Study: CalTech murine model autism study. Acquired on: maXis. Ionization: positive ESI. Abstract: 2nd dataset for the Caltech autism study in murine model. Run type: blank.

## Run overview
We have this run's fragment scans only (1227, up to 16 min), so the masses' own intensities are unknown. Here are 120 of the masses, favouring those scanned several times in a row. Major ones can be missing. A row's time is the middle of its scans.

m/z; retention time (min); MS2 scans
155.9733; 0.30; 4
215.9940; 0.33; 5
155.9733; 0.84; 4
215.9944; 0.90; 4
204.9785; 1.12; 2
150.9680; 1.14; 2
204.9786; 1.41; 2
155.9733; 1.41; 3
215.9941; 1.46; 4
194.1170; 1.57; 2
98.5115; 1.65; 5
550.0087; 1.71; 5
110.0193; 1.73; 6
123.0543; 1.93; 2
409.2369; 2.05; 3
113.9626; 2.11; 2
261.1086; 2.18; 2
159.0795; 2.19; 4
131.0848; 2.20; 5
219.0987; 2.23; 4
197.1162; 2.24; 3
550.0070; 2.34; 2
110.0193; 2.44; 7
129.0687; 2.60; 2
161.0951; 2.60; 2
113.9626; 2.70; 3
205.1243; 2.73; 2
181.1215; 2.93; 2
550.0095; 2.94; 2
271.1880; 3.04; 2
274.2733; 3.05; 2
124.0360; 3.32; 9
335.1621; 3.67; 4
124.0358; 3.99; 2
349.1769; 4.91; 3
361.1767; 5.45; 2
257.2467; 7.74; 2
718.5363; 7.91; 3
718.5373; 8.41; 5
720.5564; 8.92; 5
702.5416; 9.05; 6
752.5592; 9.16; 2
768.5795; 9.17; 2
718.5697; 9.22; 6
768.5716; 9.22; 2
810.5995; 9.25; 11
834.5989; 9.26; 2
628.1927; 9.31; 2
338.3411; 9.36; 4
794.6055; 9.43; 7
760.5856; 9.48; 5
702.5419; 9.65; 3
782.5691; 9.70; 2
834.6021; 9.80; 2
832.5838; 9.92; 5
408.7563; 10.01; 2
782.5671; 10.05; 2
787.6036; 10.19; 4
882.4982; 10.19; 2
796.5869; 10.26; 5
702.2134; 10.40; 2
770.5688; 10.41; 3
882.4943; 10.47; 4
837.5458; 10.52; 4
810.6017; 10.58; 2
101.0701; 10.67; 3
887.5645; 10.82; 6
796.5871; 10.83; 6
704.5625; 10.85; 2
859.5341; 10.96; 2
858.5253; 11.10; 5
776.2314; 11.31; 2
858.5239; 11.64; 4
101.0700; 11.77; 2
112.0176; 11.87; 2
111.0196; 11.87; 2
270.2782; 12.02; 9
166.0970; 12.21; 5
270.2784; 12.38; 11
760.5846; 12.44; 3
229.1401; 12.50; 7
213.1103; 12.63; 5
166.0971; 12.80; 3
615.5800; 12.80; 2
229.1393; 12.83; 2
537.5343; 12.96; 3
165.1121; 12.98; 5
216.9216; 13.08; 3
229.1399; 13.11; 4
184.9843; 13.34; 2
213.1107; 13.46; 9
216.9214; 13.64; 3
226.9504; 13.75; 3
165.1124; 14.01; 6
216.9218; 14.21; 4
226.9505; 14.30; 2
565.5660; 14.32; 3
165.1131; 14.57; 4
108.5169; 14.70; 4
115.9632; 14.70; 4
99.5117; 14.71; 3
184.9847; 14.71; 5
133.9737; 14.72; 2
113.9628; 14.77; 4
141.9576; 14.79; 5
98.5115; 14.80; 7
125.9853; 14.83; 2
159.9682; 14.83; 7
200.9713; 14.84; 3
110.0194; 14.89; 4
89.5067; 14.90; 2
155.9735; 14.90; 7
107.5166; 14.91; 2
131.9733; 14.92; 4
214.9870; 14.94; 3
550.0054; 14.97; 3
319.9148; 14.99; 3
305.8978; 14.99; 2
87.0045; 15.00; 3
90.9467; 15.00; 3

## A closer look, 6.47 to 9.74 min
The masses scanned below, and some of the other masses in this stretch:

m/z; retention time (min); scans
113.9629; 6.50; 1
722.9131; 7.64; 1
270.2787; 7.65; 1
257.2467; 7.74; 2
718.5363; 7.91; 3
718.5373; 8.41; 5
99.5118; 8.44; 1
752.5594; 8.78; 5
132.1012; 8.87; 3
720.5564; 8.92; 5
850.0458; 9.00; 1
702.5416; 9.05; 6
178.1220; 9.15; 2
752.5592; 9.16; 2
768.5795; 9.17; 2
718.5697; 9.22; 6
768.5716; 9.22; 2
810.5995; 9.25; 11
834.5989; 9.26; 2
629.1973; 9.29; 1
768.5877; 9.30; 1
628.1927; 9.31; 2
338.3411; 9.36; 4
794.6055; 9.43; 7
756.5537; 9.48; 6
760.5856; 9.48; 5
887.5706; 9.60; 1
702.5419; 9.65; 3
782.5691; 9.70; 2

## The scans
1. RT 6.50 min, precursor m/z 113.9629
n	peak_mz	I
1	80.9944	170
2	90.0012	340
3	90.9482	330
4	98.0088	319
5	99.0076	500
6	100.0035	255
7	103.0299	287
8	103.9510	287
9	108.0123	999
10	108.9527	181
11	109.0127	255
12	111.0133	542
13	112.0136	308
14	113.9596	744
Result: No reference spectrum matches. No confident formula.

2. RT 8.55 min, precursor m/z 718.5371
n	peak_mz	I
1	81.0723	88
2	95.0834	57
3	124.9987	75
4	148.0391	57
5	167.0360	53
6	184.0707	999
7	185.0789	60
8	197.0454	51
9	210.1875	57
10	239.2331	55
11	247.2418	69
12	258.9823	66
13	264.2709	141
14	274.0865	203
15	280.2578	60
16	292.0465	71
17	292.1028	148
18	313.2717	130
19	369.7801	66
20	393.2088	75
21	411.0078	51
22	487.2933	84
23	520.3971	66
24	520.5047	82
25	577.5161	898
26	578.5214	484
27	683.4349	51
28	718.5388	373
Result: Composition C39H77NO8P+; not identified further. Class: Glycerophospholipids.
Peak formulas, by exact mass: 718.5388: C39H77NO8P+ (precursor); 578.5214: C33H73NO4P+; 577.5161: C37H69O4+; 520.5047: C34H66NO2+; 313.2717: C19H37O3+; 247.2418: C18H31+; 197.0454: C9H9O5+; 185.0789: C9H13O4+; 148.0391: C8H6NO2+; 124.9987: C2H6O4P+

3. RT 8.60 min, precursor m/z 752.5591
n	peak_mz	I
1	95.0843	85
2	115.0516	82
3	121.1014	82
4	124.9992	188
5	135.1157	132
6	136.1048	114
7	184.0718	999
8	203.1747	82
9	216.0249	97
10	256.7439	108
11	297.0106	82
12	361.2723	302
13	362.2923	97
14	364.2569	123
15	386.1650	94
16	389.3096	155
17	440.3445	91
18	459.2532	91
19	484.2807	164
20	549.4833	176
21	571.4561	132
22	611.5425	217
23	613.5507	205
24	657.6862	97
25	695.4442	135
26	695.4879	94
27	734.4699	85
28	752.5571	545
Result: Tentative composition C43H79NO7P+.
Peak formulas, by exact mass: 752.5571: C43H79NO7P+ (precursor); 611.5425: C41H71O3+; 549.4833: C35H65O4+; 484.2807: C25H43NO6P+; 459.2532: C23H40O7P+; 361.2723: C23H37O3+; 216.0249: C4H11NO7P+; 184.0718: C5H15NO4P+; 135.1157: C10H15+; 124.9992: C2H6O4P+; 121.1014: C9H13+; 95.0843: C7H11+

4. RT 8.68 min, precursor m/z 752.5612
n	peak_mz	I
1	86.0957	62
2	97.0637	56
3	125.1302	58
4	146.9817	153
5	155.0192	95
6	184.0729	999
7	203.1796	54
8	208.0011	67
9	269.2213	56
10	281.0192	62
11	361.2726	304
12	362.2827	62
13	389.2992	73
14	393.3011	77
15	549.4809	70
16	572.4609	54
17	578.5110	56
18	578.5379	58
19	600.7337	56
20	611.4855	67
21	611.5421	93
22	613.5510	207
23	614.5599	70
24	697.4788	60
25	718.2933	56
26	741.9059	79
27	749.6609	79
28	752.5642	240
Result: Tentative composition C43H79NO7P+.
Peak formulas, by exact mass: 752.5642: C43H79NO7P+ (precursor); 611.5421: C41H71O3+; 578.5110: C36H68NO4+; 393.3011: C24H41O4+; 361.2726: C23H37O3+; 281.0192: C12H10O6P+; 203.1796: C15H23+; 184.0729: C5H15NO4P+; 97.0637: C6H9O+; 86.0957: C5H12N+

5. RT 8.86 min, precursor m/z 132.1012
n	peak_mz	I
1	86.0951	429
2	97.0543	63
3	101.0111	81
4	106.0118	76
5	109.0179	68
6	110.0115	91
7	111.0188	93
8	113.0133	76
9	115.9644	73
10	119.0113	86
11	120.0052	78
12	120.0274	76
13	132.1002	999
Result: Likely formula C6H13NO2 ([M+H]+, ion C6H14NO2+).

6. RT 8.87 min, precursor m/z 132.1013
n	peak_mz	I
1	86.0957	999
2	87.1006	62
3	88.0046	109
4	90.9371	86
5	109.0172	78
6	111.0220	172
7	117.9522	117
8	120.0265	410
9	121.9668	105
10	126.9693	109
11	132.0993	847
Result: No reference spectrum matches. No confident formula. Precursor loses CH2O2 to 86.0957.

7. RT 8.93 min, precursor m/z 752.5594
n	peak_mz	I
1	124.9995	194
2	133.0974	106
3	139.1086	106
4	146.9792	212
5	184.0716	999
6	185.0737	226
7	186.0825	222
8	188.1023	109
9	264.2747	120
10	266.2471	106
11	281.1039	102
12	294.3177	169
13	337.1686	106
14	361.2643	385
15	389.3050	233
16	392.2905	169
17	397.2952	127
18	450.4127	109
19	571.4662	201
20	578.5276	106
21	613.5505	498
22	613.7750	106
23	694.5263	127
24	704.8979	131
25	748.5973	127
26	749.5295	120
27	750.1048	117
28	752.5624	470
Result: Tentative composition C43H79NO7P+.
Peak formulas, by exact mass: 752.5624: C43H79NO7P+ (precursor); 392.2905: C20H43NO4P+; 389.3050: C25H41O3+; 266.2471: C17H32NO+; 184.0716: C5H15NO4P+; 124.9995: C2H6O4P+

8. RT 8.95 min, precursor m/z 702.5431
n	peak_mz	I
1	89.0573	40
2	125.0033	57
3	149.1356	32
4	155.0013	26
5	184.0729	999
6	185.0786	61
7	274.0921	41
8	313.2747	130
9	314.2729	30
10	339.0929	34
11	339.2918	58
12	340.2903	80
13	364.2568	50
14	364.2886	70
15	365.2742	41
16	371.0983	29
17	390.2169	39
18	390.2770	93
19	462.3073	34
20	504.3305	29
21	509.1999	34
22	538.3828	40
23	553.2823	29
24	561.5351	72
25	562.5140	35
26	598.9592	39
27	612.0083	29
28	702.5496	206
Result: Tentative composition C39H77NO7P+.
Peak formulas, by exact mass: 702.5496: C39H77NO7P+ (precursor); 561.5351: C34H74O3P+; 390.2770: C20H41NO4P+; 313.2747: C19H37O3+; 184.0729: C5H15NO4P+

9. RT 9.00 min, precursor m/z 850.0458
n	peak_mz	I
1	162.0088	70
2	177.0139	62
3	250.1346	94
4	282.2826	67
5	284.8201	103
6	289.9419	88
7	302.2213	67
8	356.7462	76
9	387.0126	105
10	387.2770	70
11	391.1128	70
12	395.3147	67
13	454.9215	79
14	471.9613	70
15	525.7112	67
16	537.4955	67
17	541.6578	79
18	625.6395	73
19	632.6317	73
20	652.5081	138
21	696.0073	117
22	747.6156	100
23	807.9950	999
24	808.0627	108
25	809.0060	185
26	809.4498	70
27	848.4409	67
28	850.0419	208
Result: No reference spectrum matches. No confident formula. Precursor loses C3H6 to 807.9950.

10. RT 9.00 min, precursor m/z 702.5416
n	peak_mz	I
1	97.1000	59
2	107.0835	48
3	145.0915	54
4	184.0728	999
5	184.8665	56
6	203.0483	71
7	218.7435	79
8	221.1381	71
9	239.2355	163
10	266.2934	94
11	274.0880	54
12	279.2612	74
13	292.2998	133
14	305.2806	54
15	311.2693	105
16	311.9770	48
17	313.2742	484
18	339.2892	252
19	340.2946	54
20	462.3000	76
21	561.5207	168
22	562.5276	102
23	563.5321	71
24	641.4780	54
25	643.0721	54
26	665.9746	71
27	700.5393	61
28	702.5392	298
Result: Tentative composition C39H77NO7P+. Class: Glycerophospholipids.
Peak formulas, by exact mass: 702.5392: C39H77NO7P+ (precursor); 562.5276: C33H73NO3P+; 561.5207: C37H69O3+; 462.3000: C23H45NO6P+; 339.2892: C21H39O3+; 313.2742: C19H37O3+; 292.2998: C20H38N+; 239.2355: C16H31O+; 184.0728: C5H15NO4P+; 97.1000: C7H13+

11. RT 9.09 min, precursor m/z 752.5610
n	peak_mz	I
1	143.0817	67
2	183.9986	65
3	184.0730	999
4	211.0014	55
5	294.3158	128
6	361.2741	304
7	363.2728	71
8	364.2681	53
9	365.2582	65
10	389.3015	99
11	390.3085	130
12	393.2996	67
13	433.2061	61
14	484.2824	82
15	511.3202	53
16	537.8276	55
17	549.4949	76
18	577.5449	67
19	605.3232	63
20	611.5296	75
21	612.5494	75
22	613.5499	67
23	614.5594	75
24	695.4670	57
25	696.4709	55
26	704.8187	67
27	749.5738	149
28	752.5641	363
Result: Tentative composition C43H79NO7P+.
Peak formulas, by exact mass: 752.5641: C43H79NO7P+ (precursor); 612.5494: C37H75NO3P+; 549.4949: C32H70O4P+; 511.3202: C28H48O6P+; 484.2824: C25H43NO6P+; 393.2996: C24H41O4+; 389.3015: C25H41O3+; 361.2741: C23H37O3+; 294.3158: C20H40N+; 184.0730: C5H15NO4P+

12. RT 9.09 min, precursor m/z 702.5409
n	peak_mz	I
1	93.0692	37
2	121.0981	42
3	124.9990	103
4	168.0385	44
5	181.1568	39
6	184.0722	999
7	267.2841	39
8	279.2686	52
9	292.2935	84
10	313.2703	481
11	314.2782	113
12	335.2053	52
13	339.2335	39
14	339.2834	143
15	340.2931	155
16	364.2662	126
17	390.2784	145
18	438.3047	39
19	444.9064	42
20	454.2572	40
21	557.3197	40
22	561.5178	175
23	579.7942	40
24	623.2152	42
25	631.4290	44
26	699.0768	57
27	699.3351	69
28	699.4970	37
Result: Tentative composition C39H77NO7P+. This scan alone may not settle the call.
Peak formulas, by exact mass: 390.2784: C20H41NO4P+; 279.2686: C19H35O+; 184.0722: C5H15NO4P+; 124.9990: C2H6O4P+

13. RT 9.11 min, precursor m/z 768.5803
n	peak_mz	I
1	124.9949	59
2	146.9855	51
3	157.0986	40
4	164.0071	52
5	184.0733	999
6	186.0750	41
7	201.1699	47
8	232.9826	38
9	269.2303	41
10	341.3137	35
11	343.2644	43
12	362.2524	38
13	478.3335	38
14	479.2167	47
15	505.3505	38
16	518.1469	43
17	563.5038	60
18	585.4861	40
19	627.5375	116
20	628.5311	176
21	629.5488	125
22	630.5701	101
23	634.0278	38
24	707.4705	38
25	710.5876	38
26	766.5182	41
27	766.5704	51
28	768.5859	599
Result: Tentative composition C44H81NO7P+. What was isolated is the M+2 isotope of that ion.

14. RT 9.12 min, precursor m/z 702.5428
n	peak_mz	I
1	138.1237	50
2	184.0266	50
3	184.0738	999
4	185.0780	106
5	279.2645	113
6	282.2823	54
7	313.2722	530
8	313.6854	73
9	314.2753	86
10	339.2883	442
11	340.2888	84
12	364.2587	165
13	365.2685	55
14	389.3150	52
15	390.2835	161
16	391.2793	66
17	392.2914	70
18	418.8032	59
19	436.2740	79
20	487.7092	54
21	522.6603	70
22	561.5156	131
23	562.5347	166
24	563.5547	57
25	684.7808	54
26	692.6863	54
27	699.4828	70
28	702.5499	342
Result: Tentative composition C39H77NO7P+. Class: Glycerophospholipids.
Peak formulas, by exact mass: 702.5499: C39H77NO7P+ (precursor); 562.5347: C33H73NO3P+; 392.2914: C20H43NO4P+; 389.3150: C22H46O3P+; 365.2685: C22H37O4+; 364.2587: C18H39NO4P+; 339.2883: C21H39O3+; 313.2722: C19H37O3+

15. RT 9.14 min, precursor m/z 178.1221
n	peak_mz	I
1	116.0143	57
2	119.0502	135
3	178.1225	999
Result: Composition C11H16NO+; not identified further. This scan alone may not settle the call.
Peak formulas, by exact mass: 178.1225: C11H16NO+ (precursor); 119.0502: C8H7O+ loss of C3H9N

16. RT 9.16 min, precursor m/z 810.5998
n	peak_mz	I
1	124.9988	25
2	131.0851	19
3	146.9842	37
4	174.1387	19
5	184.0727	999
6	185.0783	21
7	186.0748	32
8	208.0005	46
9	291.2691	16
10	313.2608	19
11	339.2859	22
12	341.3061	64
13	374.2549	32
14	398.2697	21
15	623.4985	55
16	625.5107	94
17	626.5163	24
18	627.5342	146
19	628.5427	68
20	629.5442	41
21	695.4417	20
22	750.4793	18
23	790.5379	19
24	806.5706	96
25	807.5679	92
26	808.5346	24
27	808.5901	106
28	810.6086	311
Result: Likely formula C46H84NO8P ([M+H]+, ion C46H85NO8P+).
Peak formulas, by exact mass: 810.6086: C46H85NO8P+ (precursor); 627.5342: C41H71O4+; 625.5107: C34H74O7P+; 623.4985: C34H72O7P+; 341.3061: C21H41O3+; 208.0005: C5H7NO6P+; 184.0727: C5H15NO4P+

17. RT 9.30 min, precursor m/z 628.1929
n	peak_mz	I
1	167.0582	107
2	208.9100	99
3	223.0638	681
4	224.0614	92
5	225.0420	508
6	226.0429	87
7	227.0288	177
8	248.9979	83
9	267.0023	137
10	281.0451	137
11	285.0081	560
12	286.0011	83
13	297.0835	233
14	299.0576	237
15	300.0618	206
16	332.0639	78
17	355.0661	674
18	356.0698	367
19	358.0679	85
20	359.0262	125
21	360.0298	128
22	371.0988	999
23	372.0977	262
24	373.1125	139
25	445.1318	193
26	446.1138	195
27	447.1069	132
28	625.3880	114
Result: Likely siloxane background ion. This scan alone may not settle the call.

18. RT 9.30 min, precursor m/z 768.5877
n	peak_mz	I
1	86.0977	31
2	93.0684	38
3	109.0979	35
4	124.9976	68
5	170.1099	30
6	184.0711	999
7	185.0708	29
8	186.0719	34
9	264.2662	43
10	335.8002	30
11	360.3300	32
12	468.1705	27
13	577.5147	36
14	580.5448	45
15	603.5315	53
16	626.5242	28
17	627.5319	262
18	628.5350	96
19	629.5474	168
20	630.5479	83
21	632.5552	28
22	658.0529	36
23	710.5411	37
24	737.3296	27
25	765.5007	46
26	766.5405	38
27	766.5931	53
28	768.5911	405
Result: Tentative composition C44H83NO7P+.
Peak formulas, by exact mass: 768.5911: C44H83NO7P+ (precursor); 629.5474: C41H73O4+; 627.5319: C41H71O4+; 603.5315: C39H71O4+; 580.5448: C40H70NO+; 264.2662: C18H34N+

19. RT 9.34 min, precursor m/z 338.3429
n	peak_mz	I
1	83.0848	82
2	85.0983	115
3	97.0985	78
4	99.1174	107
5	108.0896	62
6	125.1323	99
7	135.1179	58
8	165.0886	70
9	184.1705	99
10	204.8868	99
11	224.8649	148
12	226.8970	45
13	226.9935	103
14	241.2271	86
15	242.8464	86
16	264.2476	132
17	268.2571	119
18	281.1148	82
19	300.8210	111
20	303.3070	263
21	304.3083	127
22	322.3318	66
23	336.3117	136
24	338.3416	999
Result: Composition C22H44NO+; not identified further. This scan alone may not settle the call.

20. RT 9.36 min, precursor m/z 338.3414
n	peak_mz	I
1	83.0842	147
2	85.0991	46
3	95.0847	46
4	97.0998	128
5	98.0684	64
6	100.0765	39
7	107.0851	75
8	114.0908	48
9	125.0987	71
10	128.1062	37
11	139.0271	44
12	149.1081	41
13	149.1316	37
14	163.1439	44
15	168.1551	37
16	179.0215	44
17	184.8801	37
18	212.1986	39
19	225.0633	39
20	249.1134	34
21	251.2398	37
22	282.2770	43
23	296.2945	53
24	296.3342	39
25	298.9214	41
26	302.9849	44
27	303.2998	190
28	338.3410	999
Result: Likely formula C22H43NO ([M+H]+, ion C22H44NO+).

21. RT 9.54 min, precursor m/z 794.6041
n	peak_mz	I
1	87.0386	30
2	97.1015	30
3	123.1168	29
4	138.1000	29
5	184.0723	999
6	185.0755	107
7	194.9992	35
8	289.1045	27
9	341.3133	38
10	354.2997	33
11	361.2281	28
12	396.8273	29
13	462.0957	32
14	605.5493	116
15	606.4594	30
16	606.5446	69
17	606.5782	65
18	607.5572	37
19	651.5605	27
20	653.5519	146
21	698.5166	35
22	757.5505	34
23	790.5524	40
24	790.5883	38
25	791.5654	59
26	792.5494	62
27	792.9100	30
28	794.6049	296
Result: Lipid: PC O-38:5 (C46H84NO7P, [M+H]+). Sum composition; the individual chains are not resolved.
Peak formulas, by exact mass: 794.6049: C46H85NO7P+ (precursor); 606.5782: C39H76NO3+; 606.5446: C38H72NO4+; 605.5493: C39H73O4+; 184.0723: C5H15NO4P+

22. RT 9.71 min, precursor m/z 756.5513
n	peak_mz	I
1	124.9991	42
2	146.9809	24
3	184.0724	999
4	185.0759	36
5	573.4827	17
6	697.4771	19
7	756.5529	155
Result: Likely formula C42H78NO8P ([M+H]+, ion C42H79NO8P+).
Peak formulas, by exact mass: 756.5529: C42H79NO8P+ (precursor); 184.0724: C5H15NO4P+; 124.9991: C2H6O4P+

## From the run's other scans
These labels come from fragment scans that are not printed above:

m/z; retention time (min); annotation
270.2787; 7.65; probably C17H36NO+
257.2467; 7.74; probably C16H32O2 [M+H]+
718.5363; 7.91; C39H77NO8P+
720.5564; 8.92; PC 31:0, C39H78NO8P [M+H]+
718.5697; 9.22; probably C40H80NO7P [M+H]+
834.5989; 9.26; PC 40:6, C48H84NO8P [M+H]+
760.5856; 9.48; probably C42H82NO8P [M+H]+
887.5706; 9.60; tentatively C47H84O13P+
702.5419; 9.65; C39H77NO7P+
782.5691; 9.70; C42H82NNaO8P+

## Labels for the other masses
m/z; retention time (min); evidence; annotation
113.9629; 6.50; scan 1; no label
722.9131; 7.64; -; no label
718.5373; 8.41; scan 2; C39H77NO8P+
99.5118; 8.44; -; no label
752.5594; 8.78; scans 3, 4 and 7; tentatively C43H79NO7P+
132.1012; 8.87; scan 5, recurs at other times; probably C6H13NO2 [M+H]+ (perhaps background, or a peak's tail)
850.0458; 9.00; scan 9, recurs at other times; no label (perhaps background, or a peak's tail)
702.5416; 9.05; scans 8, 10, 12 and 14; tentatively C39H77NO7P+
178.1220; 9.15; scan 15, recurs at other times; probably C11H16NO+ (perhaps background, or a peak's tail)
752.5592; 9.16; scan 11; tentatively C43H79NO7P+
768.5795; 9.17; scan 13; perhaps an isotope peak of C44H81NO7P+
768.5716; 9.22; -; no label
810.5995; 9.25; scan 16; probably C46H84NO8P [M+H]+
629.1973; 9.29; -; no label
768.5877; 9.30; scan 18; tentatively C44H83NO7P+
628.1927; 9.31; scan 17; probably a siloxane background ion
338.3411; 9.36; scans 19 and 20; probably C22H43NO [M+H]+
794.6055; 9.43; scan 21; PC O-38:5, C46H84NO7P [M+H]+
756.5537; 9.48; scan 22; probably C42H78NO8P [M+H]+